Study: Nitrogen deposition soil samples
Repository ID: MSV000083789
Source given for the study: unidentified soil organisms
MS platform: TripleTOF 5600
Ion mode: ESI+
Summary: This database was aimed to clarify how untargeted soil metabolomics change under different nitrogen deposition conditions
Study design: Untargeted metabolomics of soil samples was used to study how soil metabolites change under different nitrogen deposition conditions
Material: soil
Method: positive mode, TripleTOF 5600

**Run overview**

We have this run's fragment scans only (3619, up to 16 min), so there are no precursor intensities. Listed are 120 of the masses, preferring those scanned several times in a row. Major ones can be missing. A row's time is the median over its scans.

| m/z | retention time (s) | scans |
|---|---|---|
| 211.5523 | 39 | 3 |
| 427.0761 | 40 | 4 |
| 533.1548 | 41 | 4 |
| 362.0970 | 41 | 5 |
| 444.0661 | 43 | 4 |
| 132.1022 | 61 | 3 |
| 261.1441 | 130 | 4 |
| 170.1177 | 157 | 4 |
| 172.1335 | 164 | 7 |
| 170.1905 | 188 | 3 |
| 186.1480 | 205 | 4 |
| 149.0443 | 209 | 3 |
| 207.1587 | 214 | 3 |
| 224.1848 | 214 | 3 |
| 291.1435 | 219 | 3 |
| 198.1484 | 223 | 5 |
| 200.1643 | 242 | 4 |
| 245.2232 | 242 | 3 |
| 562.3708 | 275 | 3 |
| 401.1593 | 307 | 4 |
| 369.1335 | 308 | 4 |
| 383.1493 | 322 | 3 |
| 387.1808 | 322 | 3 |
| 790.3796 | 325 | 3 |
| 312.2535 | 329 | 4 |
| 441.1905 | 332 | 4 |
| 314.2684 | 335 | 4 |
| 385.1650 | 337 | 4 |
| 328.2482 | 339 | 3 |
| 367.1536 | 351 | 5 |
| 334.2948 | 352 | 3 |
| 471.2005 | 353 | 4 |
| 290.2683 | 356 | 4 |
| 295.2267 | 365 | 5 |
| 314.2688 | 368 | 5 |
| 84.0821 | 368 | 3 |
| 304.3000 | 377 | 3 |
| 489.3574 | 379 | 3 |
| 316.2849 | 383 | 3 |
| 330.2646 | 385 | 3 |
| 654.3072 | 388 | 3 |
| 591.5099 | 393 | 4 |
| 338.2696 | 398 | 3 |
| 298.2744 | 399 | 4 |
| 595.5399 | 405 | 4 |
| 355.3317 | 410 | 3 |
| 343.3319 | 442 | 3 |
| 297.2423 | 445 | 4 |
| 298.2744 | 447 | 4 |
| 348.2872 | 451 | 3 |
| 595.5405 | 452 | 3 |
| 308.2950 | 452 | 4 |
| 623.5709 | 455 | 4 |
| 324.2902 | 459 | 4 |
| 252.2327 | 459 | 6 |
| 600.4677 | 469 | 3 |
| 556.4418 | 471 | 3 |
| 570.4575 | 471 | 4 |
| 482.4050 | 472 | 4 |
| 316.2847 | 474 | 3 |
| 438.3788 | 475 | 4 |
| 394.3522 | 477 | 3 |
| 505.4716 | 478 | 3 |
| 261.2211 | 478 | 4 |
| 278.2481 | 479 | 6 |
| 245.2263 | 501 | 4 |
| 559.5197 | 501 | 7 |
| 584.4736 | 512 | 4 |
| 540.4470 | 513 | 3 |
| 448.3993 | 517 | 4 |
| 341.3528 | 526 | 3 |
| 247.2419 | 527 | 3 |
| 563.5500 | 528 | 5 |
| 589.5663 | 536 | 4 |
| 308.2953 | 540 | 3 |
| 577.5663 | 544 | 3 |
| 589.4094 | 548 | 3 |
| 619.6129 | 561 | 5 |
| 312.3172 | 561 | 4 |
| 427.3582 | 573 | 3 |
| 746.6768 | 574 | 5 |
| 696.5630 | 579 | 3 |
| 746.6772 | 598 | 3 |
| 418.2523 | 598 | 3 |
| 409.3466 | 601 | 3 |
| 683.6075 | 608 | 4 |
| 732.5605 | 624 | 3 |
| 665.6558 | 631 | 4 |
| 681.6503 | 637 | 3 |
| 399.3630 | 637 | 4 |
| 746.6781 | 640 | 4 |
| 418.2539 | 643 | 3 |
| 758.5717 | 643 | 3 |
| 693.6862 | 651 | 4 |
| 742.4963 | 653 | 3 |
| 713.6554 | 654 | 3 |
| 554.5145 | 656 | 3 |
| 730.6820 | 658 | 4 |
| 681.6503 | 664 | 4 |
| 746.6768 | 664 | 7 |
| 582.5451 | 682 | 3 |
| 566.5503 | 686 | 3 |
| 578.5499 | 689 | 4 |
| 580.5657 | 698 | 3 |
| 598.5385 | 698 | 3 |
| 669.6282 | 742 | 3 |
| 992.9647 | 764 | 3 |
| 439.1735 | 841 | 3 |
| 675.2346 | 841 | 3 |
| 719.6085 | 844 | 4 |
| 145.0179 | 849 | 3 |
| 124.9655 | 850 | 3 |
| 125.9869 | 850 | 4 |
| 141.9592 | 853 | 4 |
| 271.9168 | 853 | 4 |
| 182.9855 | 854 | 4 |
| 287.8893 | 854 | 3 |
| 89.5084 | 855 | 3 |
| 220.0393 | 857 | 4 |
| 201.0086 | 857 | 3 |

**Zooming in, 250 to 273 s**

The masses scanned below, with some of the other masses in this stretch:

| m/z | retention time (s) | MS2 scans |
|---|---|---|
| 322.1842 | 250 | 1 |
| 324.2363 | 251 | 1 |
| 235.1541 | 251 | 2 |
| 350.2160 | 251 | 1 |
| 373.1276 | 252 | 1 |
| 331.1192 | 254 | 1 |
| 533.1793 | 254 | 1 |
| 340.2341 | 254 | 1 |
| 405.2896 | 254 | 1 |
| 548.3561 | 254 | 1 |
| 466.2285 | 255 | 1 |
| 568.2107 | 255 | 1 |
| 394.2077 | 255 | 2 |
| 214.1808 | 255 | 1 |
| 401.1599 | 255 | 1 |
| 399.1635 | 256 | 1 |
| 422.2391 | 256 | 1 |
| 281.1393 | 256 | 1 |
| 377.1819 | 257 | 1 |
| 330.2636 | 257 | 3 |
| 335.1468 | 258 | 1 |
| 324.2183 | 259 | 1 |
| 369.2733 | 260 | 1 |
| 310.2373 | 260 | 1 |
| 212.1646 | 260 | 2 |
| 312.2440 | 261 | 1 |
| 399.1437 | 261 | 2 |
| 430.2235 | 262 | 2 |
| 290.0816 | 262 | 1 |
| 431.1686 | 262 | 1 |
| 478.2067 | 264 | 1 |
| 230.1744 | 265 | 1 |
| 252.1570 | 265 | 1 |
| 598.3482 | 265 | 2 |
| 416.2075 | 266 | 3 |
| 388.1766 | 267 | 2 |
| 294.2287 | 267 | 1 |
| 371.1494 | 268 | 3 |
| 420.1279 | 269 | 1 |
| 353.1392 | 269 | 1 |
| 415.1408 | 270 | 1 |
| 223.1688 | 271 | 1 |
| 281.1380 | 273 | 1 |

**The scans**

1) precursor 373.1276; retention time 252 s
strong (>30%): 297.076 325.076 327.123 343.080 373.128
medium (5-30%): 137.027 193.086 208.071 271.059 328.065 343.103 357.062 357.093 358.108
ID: [M+H]+ of C20H20O7; a weak lead is Tangeritin, COc1ccc(-c2cc(=O)c3c(OC)c(OC)c(OC)c(OC)c3o2)cc1 or something close to it. Estimated probability 0.55. Likely class: Flavonoids.
Peak assignments:
  193.086 = C11H13O3+ (loss of C9H8O4)
  271.059 = C15H11O5+ (loss of C5H10O2)
  297.076 = C17H13O5+ (loss of C3H8O2)
  327.123 = C19H19O5+ (loss of CH2O2)
  343.080 = C18H15O7+ (loss of C2H6)
  373.128 = precursor
Structure candidates for C20H20O7 [M+H]+, most likely first:
  Tangeritin, COc1ccc(-c2cc(=O)c3c(OC)c(OC)c(OC)c(OC)c3o2)cc1 25%
  Auranetin, COc1ccc(-c2oc3c(OC)c(OC)c(OC)cc3c(=O)c2OC)cc1 8%
  7,8,3',4',5'-pentamethoxyflavone, COc1cc(-c2cc(=O)c3ccc(OC)c(OC)c3o2)cc(OC)c1OC 4%
  other 63%

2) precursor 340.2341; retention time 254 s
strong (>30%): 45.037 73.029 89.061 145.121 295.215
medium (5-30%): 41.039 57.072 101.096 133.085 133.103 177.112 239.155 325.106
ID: Neutral losses: CH3NO to 295.215. Low-mass fragments fit 73.029 C3H5O2+, 41.039 C3H5+.

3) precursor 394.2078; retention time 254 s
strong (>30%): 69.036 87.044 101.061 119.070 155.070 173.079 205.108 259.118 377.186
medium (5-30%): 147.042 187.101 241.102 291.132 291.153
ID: The ion is C17H32NO9+. Estimated probability 0.97.
Peak assignments:
  87.044 = C4H7O2+
  101.061 = C5H9O2+
  119.070 = C5H11O3+
  155.070 = C8H11O3+
  205.108 = C9H17O5+ (loss of C8H15NO4)
  259.118 = C12H19O6+ (loss of C5H13NO3)

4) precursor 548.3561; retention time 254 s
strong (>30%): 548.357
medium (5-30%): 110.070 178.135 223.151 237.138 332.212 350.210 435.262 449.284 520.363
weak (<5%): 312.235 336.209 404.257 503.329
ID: Best ion formula, uncertain: C27H46N7O5+. Estimated probability 0.60.
Peak assignments:
  110.070 = C5H8N3+
  223.151 = C6H19N6O3+
  237.138 = C16H17N2+
  312.235 = C10H30N7O4+
  350.210 = C20H30O5+•
  404.257 = C22H34N3O4+ (loss of C5H12N4O)
  435.262 = C22H35N4O5+ (loss of C5H11N3)
  520.363 = C26H46N7O4+ (loss of CO)
  548.357 = precursor

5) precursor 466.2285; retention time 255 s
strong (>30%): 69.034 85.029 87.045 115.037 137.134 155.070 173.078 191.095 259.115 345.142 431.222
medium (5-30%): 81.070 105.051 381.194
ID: The ion is C20H36NO11+. A better scan would help confirm this. Estimated probability 0.97.
Peak assignments:
  69.034 = C4H5O+
  81.070 = C6H9+
  85.029 = C4H5O2+
  87.045 = C4H7O2+
  155.070 = C8H11O3+
  191.095 = C11H13NO2+•
  345.142 = C15H23NO8+•

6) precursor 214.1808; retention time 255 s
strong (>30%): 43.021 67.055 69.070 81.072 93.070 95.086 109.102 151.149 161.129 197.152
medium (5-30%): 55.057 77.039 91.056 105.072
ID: The ion is C12H24NO2+. A better scan would help confirm this. Estimated probability 0.98.
Peak assignments:
  67.055 = C5H7+ (loss of C7H17NO2)
  69.070 = C5H9+ (loss of C7H15NO2)
  77.039 = C6H5+
  93.070 = C7H9+
  95.086 = C7H11+ (loss of C5H13NO2)
  109.102 = C8H13+ (loss of C4H11NO2)
  151.149 = C11H19+ (loss of CH5NO2)

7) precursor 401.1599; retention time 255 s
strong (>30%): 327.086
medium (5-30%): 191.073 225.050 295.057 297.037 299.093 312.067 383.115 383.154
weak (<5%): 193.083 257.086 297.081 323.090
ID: C22H25O7+; most likely C22H24O7 as [M+H]+. No structure assigned. Estimated probability 0.84.
Peak assignments:
  299.093 = C17H15O5+ (loss of C5H10O2)
  327.086 = C18H15O6+ (loss of C4H10O)

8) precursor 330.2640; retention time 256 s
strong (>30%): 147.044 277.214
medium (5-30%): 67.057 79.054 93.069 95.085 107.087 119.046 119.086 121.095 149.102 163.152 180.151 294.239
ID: The ion is C18H36NO4+.

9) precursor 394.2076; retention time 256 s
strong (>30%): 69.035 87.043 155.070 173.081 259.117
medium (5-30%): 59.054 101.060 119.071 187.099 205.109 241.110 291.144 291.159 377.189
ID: The ion is C17H32NO9+. Estimated probability 0.97. Likely class: Carboxylic acids and derivatives.
Peak assignments:
  101.060 = C5H9O2+
  119.071 = C5H11O3+
  155.070 = C8H11O3+
  173.081 = C8H13O4+
  187.099 = C12H13NO+•
  205.109 = C12H15NO2+•
  259.117 = C12H19O6+ (loss of C5H13NO3)
  291.144 = C13H23O7+ (loss of C4H9NO2)

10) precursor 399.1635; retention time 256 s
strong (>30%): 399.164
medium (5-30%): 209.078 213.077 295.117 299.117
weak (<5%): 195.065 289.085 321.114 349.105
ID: C17H28NaO9+; most likely C17H28O9 as [M+Na]+. No structure assigned. Estimated probability 0.95. Likely class: Carboxylic acids and derivatives.
Peak assignments:
  195.065 = C10H11O4+
  209.078 = C9H14NaO4+ (loss of C8H14O5)
  213.077 = C10H13O5+ (loss of C7H15NaO4)
  399.164 = precursor
Structure candidates for C17H28O9 [M+Na]+, most likely first:
  COC(=O)CC(C)OC(=O)CC(C)OC(=O)CC(C)OC(=O)CC(C)O (in silico) 20%
  other 80%

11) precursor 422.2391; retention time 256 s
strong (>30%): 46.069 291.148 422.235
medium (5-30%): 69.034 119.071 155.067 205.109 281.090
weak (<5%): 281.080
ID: Low-mass fragments fit 119.071 C5H11O3+, 69.034 C4H5O+.

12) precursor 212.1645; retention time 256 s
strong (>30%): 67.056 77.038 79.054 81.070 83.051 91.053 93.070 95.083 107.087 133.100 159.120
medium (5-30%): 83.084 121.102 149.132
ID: The ion is C12H22NO2+. A better scan would help confirm this.

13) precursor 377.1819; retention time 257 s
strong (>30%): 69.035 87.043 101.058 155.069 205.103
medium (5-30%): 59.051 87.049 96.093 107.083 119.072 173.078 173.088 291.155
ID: Comes out with scan 10, and together they fit one molecule, C17H28O9, as [M+Na]+ there and [M+H]+ here. So this ion is probably C17H29O9+.

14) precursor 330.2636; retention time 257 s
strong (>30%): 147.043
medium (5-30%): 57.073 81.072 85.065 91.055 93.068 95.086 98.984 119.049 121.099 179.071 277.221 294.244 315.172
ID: Best ion formula, uncertain: C18H36NO4+. A better scan would help confirm this.

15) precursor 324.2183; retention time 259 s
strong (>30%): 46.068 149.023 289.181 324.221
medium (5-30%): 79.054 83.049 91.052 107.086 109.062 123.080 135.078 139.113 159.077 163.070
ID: Best ion formula, uncertain: C18H30NO4+.

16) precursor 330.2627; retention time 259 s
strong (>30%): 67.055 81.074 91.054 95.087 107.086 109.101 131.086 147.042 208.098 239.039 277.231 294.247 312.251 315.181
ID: Best ion formula, uncertain: C18H36NO4+.

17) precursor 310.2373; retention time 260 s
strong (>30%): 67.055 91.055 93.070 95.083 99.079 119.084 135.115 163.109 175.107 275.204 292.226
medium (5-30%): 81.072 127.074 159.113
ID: The ion is C18H32NO3+.

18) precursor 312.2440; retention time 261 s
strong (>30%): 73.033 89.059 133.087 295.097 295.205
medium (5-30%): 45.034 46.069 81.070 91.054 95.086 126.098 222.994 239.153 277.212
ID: Best ion formula, uncertain: C18H32NO3+. What was isolated is the M+2 isotope of that ion. Estimated probability 0.52.

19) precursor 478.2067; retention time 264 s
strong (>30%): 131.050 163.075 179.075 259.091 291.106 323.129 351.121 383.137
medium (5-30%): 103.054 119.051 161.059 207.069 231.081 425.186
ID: The ion is C24H32NO9+. Estimated probability 0.99.
Peak assignments:
  103.054 = C8H7+
  131.050 = C9H7O+
  161.059 = C10H9O2+
  163.075 = C10H11O2+
  207.069 = C14H9NO+•
  231.081 = C17H11O+
  291.106 = C12H19O8+ (loss of C12H13NO)
  351.121 = C21H19O5+
  425.186 = C24H27NO6+•

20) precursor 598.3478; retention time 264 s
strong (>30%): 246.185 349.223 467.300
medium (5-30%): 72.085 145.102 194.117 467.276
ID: Low-mass fragments fit 145.102 C11H13+. Tentative formulas, best first: C31H53NO8P+ 0.10.

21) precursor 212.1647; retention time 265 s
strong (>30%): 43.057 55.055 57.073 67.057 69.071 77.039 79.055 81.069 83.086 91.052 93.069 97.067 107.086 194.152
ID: The ion is C12H22NO2+. A better scan would help confirm this.

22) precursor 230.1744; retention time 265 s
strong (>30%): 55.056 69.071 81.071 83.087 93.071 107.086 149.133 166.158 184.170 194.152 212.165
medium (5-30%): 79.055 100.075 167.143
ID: C12H24NO3+; most likely C12H23NO3 as [M+H]+. No structure assigned. Estimated probability 0.99.
Peak assignments:
  79.055 = C6H7+
  81.071 = C6H9+ (loss of C6H15NO3)
  93.071 = C7H9+
  100.075 = C5H10NO+ (loss of C7H14O2)
  107.086 = C8H11+
  149.133 = C11H17+
  167.143 = C11H19O+ (loss of CH5NO2)
  184.170 = C11H22NO+ (loss of CH2O2)
  212.165 = C12H22NO2+ (loss of H2O)
Structure candidates for C12H23NO3 [M+H]+, most likely first:
  12-amino-12-oxododecanoic acid, NC(=O)CCCCCCCCCCC(=O)O (in silico) 20%
  other 80%

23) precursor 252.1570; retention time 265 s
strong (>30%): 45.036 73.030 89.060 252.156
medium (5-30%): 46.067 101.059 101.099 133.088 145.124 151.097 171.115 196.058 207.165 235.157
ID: Appears at about the same time as scan 22, and the two masses fit one molecule, C12H23NO3, as [M+H]+ there and [M+Na]+ here. So this ion is probably C12H23NNaO3+.

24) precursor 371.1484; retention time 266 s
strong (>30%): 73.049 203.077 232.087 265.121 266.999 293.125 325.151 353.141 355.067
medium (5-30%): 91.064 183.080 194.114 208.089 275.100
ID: Best ion formula, uncertain: C21H23O6+. A better scan would help confirm this. Some main peaks are unassigned, so the spectrum may be mixed.

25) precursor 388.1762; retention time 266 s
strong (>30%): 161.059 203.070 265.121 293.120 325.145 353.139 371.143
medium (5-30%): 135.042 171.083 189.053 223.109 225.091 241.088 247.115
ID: Best ion formula, uncertain: C21H26NO6+. Estimated probability 0.62.
Peak assignments:
  161.059 = C10H9O2+
  203.070 = C12H11O3+ (loss of C9H15NO3)
  225.091 = C15H13O2+ (loss of C6H13NO4)
  241.088 = C15H13O3+ (loss of C6H13NO3)
  325.145 = C20H21O4+ (loss of CH5NO2)
  353.139 = C21H21O5+ (loss of H2O + NH3)

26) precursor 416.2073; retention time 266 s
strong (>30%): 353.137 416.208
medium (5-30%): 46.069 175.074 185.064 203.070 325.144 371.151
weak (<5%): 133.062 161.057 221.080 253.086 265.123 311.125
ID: Best ion formula, uncertain: C23H30NO6+. A better scan would help confirm this. Estimated probability 0.76.
Peak assignments:
  175.074 = C11H11O2+
  203.070 = C12H11O3+
  221.080 = C12H13O4+ (loss of C11H17NO2)
  253.086 = C16H13O3+ (loss of C7H17NO3)
  265.123 = C18H17O2+ (loss of C5H13NO4)
  325.144 = C20H21O4+ (loss of C3H9NO2)
  353.137 = C21H21O5+
  371.151 = C21H23O6+ (loss of C2H7N)
  416.208 = precursor

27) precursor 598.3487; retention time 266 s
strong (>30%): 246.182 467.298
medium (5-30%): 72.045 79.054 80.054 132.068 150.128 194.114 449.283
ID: Low-mass fragments fit 150.128 C10H16N+, 79.054 C6H7+, 72.045 C3H6NO+.

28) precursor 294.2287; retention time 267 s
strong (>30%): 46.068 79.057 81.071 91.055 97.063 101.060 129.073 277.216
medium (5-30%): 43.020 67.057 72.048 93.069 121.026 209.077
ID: Low-mass fragments fit 93.069 C7H9+, 91.055 C7H7+, 81.071 C6H9+. Possible markers: 91.055 (benzyl or tropylium).

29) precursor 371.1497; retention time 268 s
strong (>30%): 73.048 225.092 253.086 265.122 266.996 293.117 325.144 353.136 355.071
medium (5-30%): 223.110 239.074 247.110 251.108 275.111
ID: Best ion formula, uncertain: C21H23O6+.

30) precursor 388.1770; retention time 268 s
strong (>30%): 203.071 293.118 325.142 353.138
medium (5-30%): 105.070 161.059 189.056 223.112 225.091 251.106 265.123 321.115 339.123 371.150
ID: Neutral losses: NH3 to 371.150, H2O + NH3 to 353.138. Tentative formulas, best first: C21H26NO6+ 0.67. The first would be C21H22O6 as [M+NH4]+. Under C21H26NO6+: assigned product ions: 371.150 C21H23O6+, 353.138 C21H21O5+, 339.123 C20H19O5+, 325.142 C20H21O4+, 293.118 C19H17O3+, 265.123 C18H17O2+, 251.106 C17H15O2+, 225.091 C15H13O2+, 223.112 C16H15O+, 203.071 C12H11O3+, 189.056 C11H9O3+, 161.059 C10H9O2+, 105.070 C8H9+.

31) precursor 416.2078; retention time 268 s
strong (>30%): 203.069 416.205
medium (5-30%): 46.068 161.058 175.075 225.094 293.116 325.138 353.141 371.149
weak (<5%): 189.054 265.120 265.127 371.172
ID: Best ion formula, uncertain: C23H30NO6+.

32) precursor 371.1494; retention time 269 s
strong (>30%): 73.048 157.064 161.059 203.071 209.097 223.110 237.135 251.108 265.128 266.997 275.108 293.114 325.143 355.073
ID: The ion is C21H23O6+. Some main peaks are unassigned, so the spectrum may be mixed.

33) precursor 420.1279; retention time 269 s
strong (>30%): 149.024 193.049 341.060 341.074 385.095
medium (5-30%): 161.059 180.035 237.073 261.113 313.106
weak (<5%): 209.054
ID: The ion is C20H22NO9+. Estimated probability 0.99.
Peak assignments:
  149.024 = C8H5O3+
  193.049 = C10H9O4+
  261.113 = C15H17O4+ (loss of C5H5NO5)
  313.106 = C18H17O5+ (loss of C2H5NO4)
  341.074 = C14H15NO9+•

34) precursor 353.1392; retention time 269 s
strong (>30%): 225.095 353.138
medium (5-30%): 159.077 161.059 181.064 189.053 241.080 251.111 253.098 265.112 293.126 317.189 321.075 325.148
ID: Best ion formula, uncertain: C21H21O5+. This ion alone may not settle the call.

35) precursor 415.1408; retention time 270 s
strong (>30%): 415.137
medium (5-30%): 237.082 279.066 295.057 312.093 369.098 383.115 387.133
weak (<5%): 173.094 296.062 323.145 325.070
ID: Neutral losses: CH4O to 383.115, C2H6O to 369.098.

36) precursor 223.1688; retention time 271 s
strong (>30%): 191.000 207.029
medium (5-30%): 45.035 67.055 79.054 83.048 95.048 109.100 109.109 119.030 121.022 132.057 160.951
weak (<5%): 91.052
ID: Best ion formula, uncertain: C14H23O2+. A better scan would help confirm this. Some main peaks are unassigned, so the spectrum may be mixed.

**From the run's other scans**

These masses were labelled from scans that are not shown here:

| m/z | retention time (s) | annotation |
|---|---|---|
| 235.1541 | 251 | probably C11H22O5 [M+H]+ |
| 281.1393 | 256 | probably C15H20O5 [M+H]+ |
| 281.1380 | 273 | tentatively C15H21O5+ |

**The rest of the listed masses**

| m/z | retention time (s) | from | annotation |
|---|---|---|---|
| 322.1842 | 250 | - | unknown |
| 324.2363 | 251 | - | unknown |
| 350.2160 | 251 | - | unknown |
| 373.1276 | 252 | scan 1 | tentatively Tangeritin or an isomer, C20H20O7 [M+H]+ |
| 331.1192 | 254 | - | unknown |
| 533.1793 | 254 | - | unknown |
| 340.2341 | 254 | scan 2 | unknown |
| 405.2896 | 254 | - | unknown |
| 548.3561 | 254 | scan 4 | tentatively C27H46N7O5+ |
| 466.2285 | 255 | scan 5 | probably C20H36NO11+ |
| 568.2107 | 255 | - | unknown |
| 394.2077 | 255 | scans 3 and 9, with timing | probably [M+NH4]+ of the molecule that gives 399.1635 (C17H28O9) |
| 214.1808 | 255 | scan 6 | probably C12H24NO2+ |
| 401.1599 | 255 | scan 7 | probably C22H24O7 [M+H]+ |
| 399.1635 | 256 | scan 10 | probably C17H28O9 [M+Na]+ |
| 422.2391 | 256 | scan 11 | unknown |
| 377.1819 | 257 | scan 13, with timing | probably [M+H]+ of the molecule that gives 399.1635 (C17H28O9) |
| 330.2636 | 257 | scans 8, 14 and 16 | probably C18H36NO4+ |
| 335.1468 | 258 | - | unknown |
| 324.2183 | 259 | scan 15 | tentatively C18H30NO4+ |
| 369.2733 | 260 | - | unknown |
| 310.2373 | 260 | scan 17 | probably C18H32NO3+ |
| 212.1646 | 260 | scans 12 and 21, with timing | probably [M+H-H2O]+ of the molecule that gives 230.1744 (C12H23NO3) |
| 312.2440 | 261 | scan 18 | perhaps an isotope peak of C18H32NO3+ |
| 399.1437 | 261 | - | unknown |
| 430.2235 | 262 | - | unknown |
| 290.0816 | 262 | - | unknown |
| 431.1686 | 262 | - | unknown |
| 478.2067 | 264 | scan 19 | C24H32NO9+ |
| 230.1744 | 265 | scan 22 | probably C12H23NO3 [M+H]+ |
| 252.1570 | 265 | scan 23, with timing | probably [M+Na]+ of the molecule that gives 230.1744 (C12H23NO3) |
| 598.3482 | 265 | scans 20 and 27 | unknown |
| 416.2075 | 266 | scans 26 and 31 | tentatively C23H30NO6+ |
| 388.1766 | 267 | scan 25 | tentatively C21H26NO6+ |
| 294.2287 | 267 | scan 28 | unknown |
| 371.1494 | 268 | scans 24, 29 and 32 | tentatively C21H23O6+ (the spectrum may be mixed) |
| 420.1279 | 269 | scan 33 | C20H22NO9+ |
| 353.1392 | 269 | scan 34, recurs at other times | tentatively C21H21O5+ (perhaps background, or a peak's tail) |
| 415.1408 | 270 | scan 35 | unknown |
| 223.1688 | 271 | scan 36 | tentatively C14H23O2+ (the spectrum may be mixed) |

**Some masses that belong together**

- At 256 s, 3 masses probably come from one molecule, C17H28O9: 399.1635 [M+Na]+, 377.1819 [M+H]+ and 394.2077 [M+NH4]+.
- At 265 s, 3 masses probably come from one molecule, C12H23NO3: 230.1744 [M+H]+, 252.1570 [M+Na]+ and 212.1646 [M+H-H2O]+.